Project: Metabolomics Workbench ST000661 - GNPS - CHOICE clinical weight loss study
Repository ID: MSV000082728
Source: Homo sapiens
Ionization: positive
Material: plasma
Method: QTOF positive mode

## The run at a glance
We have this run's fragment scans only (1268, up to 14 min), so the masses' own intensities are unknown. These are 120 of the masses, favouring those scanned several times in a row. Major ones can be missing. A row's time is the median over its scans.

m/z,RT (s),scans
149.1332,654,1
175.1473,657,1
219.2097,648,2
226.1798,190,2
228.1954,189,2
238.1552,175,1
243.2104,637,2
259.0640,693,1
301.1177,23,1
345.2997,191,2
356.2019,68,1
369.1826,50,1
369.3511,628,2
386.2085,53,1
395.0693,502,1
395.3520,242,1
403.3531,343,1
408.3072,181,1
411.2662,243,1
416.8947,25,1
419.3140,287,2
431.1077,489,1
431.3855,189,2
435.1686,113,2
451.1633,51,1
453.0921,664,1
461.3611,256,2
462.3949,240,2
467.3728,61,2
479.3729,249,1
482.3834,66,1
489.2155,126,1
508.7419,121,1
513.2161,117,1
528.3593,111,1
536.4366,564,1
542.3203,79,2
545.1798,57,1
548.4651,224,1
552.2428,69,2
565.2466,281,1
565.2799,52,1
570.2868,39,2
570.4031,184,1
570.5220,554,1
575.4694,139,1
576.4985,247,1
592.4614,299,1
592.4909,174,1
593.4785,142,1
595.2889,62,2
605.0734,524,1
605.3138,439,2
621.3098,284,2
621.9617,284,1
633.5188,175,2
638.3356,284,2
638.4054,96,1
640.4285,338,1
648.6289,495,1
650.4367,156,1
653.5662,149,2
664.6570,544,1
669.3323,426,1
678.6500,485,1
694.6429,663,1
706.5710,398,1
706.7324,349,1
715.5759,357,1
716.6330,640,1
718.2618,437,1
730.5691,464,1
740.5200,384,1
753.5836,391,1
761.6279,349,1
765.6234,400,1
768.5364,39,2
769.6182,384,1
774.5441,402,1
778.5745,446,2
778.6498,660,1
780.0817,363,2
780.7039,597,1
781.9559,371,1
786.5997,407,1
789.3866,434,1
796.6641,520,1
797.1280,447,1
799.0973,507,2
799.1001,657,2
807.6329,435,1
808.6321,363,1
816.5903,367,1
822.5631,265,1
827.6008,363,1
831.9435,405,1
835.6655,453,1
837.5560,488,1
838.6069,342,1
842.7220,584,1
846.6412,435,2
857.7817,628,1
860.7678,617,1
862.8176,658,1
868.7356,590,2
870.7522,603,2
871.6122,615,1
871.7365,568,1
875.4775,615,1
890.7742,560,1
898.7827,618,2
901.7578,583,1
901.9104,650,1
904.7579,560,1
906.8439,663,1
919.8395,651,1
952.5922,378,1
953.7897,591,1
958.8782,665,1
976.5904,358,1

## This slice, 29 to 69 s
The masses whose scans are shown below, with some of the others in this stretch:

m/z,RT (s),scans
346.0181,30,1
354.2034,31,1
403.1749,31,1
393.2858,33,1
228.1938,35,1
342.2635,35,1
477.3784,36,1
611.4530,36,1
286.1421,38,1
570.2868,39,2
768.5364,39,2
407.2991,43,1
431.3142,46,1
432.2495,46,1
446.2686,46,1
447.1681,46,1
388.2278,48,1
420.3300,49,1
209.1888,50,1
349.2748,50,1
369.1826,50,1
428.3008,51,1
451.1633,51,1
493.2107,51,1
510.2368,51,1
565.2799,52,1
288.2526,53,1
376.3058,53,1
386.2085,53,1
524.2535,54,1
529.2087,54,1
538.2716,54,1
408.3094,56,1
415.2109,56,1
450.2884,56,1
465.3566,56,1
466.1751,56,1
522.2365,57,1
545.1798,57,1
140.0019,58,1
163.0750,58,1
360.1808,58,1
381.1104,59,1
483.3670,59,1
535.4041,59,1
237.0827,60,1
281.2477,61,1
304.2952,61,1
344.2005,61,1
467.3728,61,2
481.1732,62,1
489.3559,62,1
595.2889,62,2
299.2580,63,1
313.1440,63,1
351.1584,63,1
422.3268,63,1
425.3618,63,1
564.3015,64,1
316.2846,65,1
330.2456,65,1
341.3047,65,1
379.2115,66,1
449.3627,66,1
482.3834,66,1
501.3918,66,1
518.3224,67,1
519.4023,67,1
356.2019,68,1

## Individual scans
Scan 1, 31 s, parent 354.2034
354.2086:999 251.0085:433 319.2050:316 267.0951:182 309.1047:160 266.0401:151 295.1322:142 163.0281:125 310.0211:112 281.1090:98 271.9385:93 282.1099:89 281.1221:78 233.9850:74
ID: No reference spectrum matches. No formula scored well. Losses from the precursor: C3H9N to 295.1322.

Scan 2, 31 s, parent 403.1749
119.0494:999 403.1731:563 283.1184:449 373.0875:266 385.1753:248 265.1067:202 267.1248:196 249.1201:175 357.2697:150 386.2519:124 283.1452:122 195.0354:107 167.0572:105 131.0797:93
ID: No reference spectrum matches. No formula scored well.

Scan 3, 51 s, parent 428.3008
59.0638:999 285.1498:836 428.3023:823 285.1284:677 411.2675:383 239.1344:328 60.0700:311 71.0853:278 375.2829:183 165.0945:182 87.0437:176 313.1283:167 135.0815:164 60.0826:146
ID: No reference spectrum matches. No formula scored well. Low-mass fragments fit 87.0437 C4H7O2+, 71.0853 C5H11+.

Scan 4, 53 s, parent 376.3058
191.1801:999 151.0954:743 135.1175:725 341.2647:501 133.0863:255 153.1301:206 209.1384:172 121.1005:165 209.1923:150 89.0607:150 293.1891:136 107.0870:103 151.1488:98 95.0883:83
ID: Ion formula probably C20H42NO5+.
Assigned peaks:
- 209.1384 = C9H21O5+
- 191.1801 = C14H23+
- 151.1488 = C11H19+
- 135.1175 = C10H15+
- 121.1005 = C9H13+

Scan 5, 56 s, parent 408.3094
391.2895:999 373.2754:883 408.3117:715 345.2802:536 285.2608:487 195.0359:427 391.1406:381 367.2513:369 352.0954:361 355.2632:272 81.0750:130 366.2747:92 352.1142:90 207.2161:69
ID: Ion formula C24H42NO4+; adduct and structure open.

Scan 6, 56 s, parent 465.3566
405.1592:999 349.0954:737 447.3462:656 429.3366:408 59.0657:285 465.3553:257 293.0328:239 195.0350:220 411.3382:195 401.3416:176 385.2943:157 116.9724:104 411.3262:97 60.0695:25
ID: Ion formula probably C28H49O5+. A better scan would help confirm this.

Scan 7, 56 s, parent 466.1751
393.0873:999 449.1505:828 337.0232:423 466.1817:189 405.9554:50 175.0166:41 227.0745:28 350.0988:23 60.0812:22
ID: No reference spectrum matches. Ranked ion formulas (unconfirmed): C28H24N3O4+, score 0.79; C19H34NO8P2+, score 0.21. Under C28H24N3O4+: fragments: 449.1505 C28H21N2O4+, 393.0873 C24H13N2O4+. Losses from the precursor: NH3 to 449.1505.

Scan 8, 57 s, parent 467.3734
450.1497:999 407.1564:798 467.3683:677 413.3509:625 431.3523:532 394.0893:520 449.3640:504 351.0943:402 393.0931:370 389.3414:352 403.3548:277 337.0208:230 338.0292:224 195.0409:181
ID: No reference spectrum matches. No formula scored well. Losses from the precursor: H2O to 449.3640, 2 H2O to 431.3523.

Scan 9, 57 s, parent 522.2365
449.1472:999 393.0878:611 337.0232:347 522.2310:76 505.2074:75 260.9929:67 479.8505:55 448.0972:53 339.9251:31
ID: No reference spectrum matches. No formula scored well.

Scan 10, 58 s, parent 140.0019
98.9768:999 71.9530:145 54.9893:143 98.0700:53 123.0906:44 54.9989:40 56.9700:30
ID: Reads as inorganic or metal-containing ion.

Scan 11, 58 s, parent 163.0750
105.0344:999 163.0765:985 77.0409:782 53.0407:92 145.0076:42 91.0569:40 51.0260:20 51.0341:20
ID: Likely formula C10H10O2 ([M+H]+, ion C10H11O2+). A better scan would help confirm this.
Structure candidates for C10H10O2 [M+H]+, most likely first:
- 28% Benzoylacetone, CC(=O)CC(=O)c1ccccc1
- 15% 1-(7-methoxycyclohepta-1,3,4,6-tetraen-1-yl)ethanone, COC1=CC=C=CC=C1C(C)=O
- 14% [6-(2-methoxyethenyl)cyclohexa-2,4-dien-1-ylidene]methanone, COC=CC1C=CC=CC1=C=O
- 43% none of these
Assigned peaks:
- 163.0765 = precursor
- 105.0344 = C7H5O+

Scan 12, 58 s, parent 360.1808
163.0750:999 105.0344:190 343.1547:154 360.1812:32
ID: [M+NH4]+ of C20H22O5; a weak lead is Di(propylene glycol) dibenzoate, CC(COCC(C)OC(=O)c1ccccc1)OC(=O)c1ccccc1 or something close to it.
Structure candidates for C20H22O5 [M+NH4]+, most likely first:
- 29% Di(propylene glycol) dibenzoate, CC(COCC(C)OC(=O)c1ccccc1)OC(=O)c1ccccc1
- 10% 2-(2-benzoyloxypropoxy)propyl benzoate, CC(COC(=O)c1ccccc1)OCC(C)OC(=O)c1ccccc1
- 8% 2-(1-benzoyloxypropan-2-yloxy)propyl benzoate, CC(COC(=O)c1ccccc1)OC(C)COC(=O)c1ccccc1
- 7% 3-(3-benzoyloxypropoxy)propyl benzoate, O=C(OCCCOCCCOC(=O)c1ccccc1)c1ccccc1
- 46% none of these
Assigned peaks:
- 360.1812 = precursor
- 343.1547 = C20H23O5+
- 163.0750 = C10H11O2+
- 105.0344 = C7H5O+

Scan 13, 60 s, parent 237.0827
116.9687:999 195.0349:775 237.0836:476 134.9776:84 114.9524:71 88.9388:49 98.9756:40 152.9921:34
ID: Reads as inorganic or metal-containing ion.

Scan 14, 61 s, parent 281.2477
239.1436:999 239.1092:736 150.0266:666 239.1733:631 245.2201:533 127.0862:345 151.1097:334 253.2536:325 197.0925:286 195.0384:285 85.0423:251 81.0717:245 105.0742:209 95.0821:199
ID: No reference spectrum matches. No formula scored well. Losses from the precursor: CO to 253.2536.

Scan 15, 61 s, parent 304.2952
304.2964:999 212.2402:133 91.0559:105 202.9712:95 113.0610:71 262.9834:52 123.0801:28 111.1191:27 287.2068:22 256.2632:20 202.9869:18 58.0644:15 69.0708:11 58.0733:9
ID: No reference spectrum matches. No formula scored well. Low-mass fragments fit 69.0708 C5H9+, 58.0644 C3H8N+.

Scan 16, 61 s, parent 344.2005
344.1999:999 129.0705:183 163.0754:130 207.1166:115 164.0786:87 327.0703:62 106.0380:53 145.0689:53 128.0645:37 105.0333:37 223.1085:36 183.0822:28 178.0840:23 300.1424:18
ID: Ion formula probably C24H26NO+.

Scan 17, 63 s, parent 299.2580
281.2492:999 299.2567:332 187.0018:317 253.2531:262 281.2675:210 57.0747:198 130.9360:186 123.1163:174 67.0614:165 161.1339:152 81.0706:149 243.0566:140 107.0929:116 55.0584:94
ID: Ion formula C18H35O3+; adduct and structure open.
Structure candidates for C18H34O3 [M+H]+, most likely first:
- 19% 10-Oxooctadecanoic acid, CCCCCCCCC(=O)CCCCCCCCC(=O)O
- 10% 12-Oxooctadecanoic acid, CCCCCCC(=O)CCCCCCCCCCC(=O)O
- 4% 9-Oxooctadecanoic acid, CCCCCCCCCC(=O)CCCCCCCC(=O)O
- 4% 11-Oxooctadecanoic acid, CCCCCCCC(=O)CCCCCCCCCC(=O)O
- 63% none of these
Assigned peaks:
- 299.2567 = precursor
- 281.2492 = C18H33O2+
- 253.2531 = C17H33O+
- 123.1163 = C9H15+
- 81.0706 = C6H9+

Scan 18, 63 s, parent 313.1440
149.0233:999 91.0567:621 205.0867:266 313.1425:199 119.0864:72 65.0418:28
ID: [M+H]+ of C19H20O4; a weak lead is Benzyl butyl phthalate, CCCCOC(=O)c1ccccc1C(=O)OCc1ccccc1 or something close to it. Class: Benzene and substituted derivatives.
Assigned peaks:
- 313.1425 = precursor
- 205.0867 = C12H13O3+
- 149.0233 = C8H5O3+
- 119.0864 = C9H11+

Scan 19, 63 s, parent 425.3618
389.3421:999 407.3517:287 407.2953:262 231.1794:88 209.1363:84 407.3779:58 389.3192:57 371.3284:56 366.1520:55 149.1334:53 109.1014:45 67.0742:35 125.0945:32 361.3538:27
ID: Ion formula C26H49O4+; adduct and structure open.
Assigned peaks:
- 407.3517 = C26H47O3+
- 389.3421 = C26H45O2+
- 149.1334 = C11H17+
- 109.1014 = C8H13+

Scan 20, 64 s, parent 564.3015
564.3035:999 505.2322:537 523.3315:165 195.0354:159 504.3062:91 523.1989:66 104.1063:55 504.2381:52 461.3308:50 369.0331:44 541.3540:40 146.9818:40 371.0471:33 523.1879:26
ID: Tentatively the lipid LPC 20:5 (C28H48NO7P, [M+Na]+). A better scan would help confirm this.
Assigned peaks:
- 564.3035 = precursor
- 505.2322 = C25H39NaO7P+
- 146.9818 = C2H5NaO4P+
- 104.1063 = C5H14NO+

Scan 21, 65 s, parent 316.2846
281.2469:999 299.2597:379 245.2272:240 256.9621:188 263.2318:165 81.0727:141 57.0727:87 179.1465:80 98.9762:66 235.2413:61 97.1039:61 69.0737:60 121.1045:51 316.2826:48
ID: Ion formula probably C18H38NO3+. Another ion of the same compound would help confirm this.
Assigned peaks:
- 316.2826 = precursor
- 299.2597 = C18H35O3+
- 281.2469 = C18H33O2+
- 245.2272 = C18H29+
- 235.2413 = C17H31+

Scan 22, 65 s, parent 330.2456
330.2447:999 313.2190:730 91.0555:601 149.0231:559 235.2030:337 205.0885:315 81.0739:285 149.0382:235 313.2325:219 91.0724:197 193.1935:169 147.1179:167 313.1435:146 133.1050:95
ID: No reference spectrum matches. No formula scored well. Losses from the precursor: NH3 to 313.2190. Low-mass fragments fit 147.1179 C11H15+.

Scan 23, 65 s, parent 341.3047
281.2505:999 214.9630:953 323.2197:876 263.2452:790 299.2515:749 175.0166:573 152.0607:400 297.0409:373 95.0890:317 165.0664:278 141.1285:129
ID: Ion formula probably C21H41O3+. A better scan would help confirm this.

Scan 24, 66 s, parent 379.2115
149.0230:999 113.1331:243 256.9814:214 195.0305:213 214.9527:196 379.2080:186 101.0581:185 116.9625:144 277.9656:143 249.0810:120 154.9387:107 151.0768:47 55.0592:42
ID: Ion formula probably C21H31O6+.

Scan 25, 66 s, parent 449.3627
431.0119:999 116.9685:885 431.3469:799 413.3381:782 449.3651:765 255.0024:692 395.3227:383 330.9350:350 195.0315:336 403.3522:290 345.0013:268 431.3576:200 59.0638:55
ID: Ion formula probably C28H49O4+. A better scan would help confirm this.

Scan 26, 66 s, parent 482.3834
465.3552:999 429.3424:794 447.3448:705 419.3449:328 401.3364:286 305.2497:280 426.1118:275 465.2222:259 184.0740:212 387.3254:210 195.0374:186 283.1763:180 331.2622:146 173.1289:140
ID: Ion formula probably C28H52NO5+. A better scan would help confirm this.

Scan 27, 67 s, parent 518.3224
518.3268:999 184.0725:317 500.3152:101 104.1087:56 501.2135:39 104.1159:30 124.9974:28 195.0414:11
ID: Likely formula C26H48NO7P ([M+H]+, ion C26H49NO7P+). Class: Glycerophospholipids.
Assigned peaks:
- 518.3268 = precursor
- 500.3152 = C26H47NO6P+
- 184.0725 = C5H15NO4P+

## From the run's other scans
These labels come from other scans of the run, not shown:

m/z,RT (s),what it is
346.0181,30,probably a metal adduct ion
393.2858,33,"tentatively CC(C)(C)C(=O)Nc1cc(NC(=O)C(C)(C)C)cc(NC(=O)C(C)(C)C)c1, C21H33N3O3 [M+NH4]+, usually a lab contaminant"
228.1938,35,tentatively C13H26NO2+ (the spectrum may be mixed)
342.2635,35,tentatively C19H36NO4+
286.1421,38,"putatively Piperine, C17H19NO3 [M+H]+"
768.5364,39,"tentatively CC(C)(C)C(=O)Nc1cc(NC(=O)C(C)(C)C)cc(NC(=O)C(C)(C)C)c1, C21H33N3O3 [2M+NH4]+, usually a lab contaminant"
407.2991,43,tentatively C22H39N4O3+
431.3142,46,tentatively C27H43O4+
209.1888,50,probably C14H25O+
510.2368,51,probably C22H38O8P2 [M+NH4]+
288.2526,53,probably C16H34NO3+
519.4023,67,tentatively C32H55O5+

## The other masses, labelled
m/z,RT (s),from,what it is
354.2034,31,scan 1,not assigned
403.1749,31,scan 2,not assigned
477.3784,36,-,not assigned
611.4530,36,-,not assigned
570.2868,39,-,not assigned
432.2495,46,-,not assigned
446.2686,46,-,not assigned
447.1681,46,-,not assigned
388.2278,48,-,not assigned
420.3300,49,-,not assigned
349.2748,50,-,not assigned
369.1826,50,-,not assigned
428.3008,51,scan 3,not assigned
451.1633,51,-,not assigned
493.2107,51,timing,probably [M+H]+ of the molecule that gives 510.2368 (C22H38O8P2)
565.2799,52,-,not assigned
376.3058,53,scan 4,tentatively C20H42NO5+
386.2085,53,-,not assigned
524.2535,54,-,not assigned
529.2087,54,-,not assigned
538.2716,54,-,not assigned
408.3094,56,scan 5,probably C24H42NO4+
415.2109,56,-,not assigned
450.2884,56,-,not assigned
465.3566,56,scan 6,tentatively C28H49O5+
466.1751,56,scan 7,not assigned
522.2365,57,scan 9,not assigned
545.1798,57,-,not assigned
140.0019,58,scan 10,probably an inorganic or metal-containing ion
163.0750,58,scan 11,probably C10H10O2 [M+H]+
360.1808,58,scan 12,"tentatively Di(propylene glycol) dibenzoate or an isomer, C20H22O5 [M+NH4]+, usually a lab contaminant"
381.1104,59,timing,"probably [M+K]+ of the molecule that gives 360.1808 (tentatively Di(propylene glycol) dibenzoate or an isomer), usually a lab contaminant"
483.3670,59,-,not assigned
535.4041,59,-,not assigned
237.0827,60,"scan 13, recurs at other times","probably an inorganic or metal-containing ion (perhaps background, or a peak's tail)"
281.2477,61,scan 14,not assigned
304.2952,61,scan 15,not assigned
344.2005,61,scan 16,tentatively C24H26NO+
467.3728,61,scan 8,not assigned
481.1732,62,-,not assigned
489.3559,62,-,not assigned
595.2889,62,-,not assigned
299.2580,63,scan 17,C18H35O3+
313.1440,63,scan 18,"tentatively Benzyl butyl phthalate or an isomer, C19H20O4 [M+H]+, usually a lab contaminant"
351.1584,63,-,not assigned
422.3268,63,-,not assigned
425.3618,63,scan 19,C26H49O4+
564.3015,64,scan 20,"tentatively LPC 20:5, C28H48NO7P [M+Na]+"
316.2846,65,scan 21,tentatively C18H38NO3+
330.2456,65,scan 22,not assigned
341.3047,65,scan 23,tentatively C21H41O3+
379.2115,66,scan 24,tentatively C21H31O6+
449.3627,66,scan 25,tentatively C28H49O4+
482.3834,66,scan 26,tentatively C28H52NO5+
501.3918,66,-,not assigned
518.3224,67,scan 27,probably C26H48NO7P [M+H]+
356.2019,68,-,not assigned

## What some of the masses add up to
- At 51 s, 2 masses probably come from one molecule, C22H38O8P2: 510.2368 [M+NH4]+ and 493.2107 [M+H]+.
- At 58 s, 2 masses probably come from one molecule, tentatively Di(propylene glycol) dibenzoate or an isomer (C20H22O5), usually a lab contaminant: 360.1808 [M+NH4]+ and 381.1104 [M+K]+.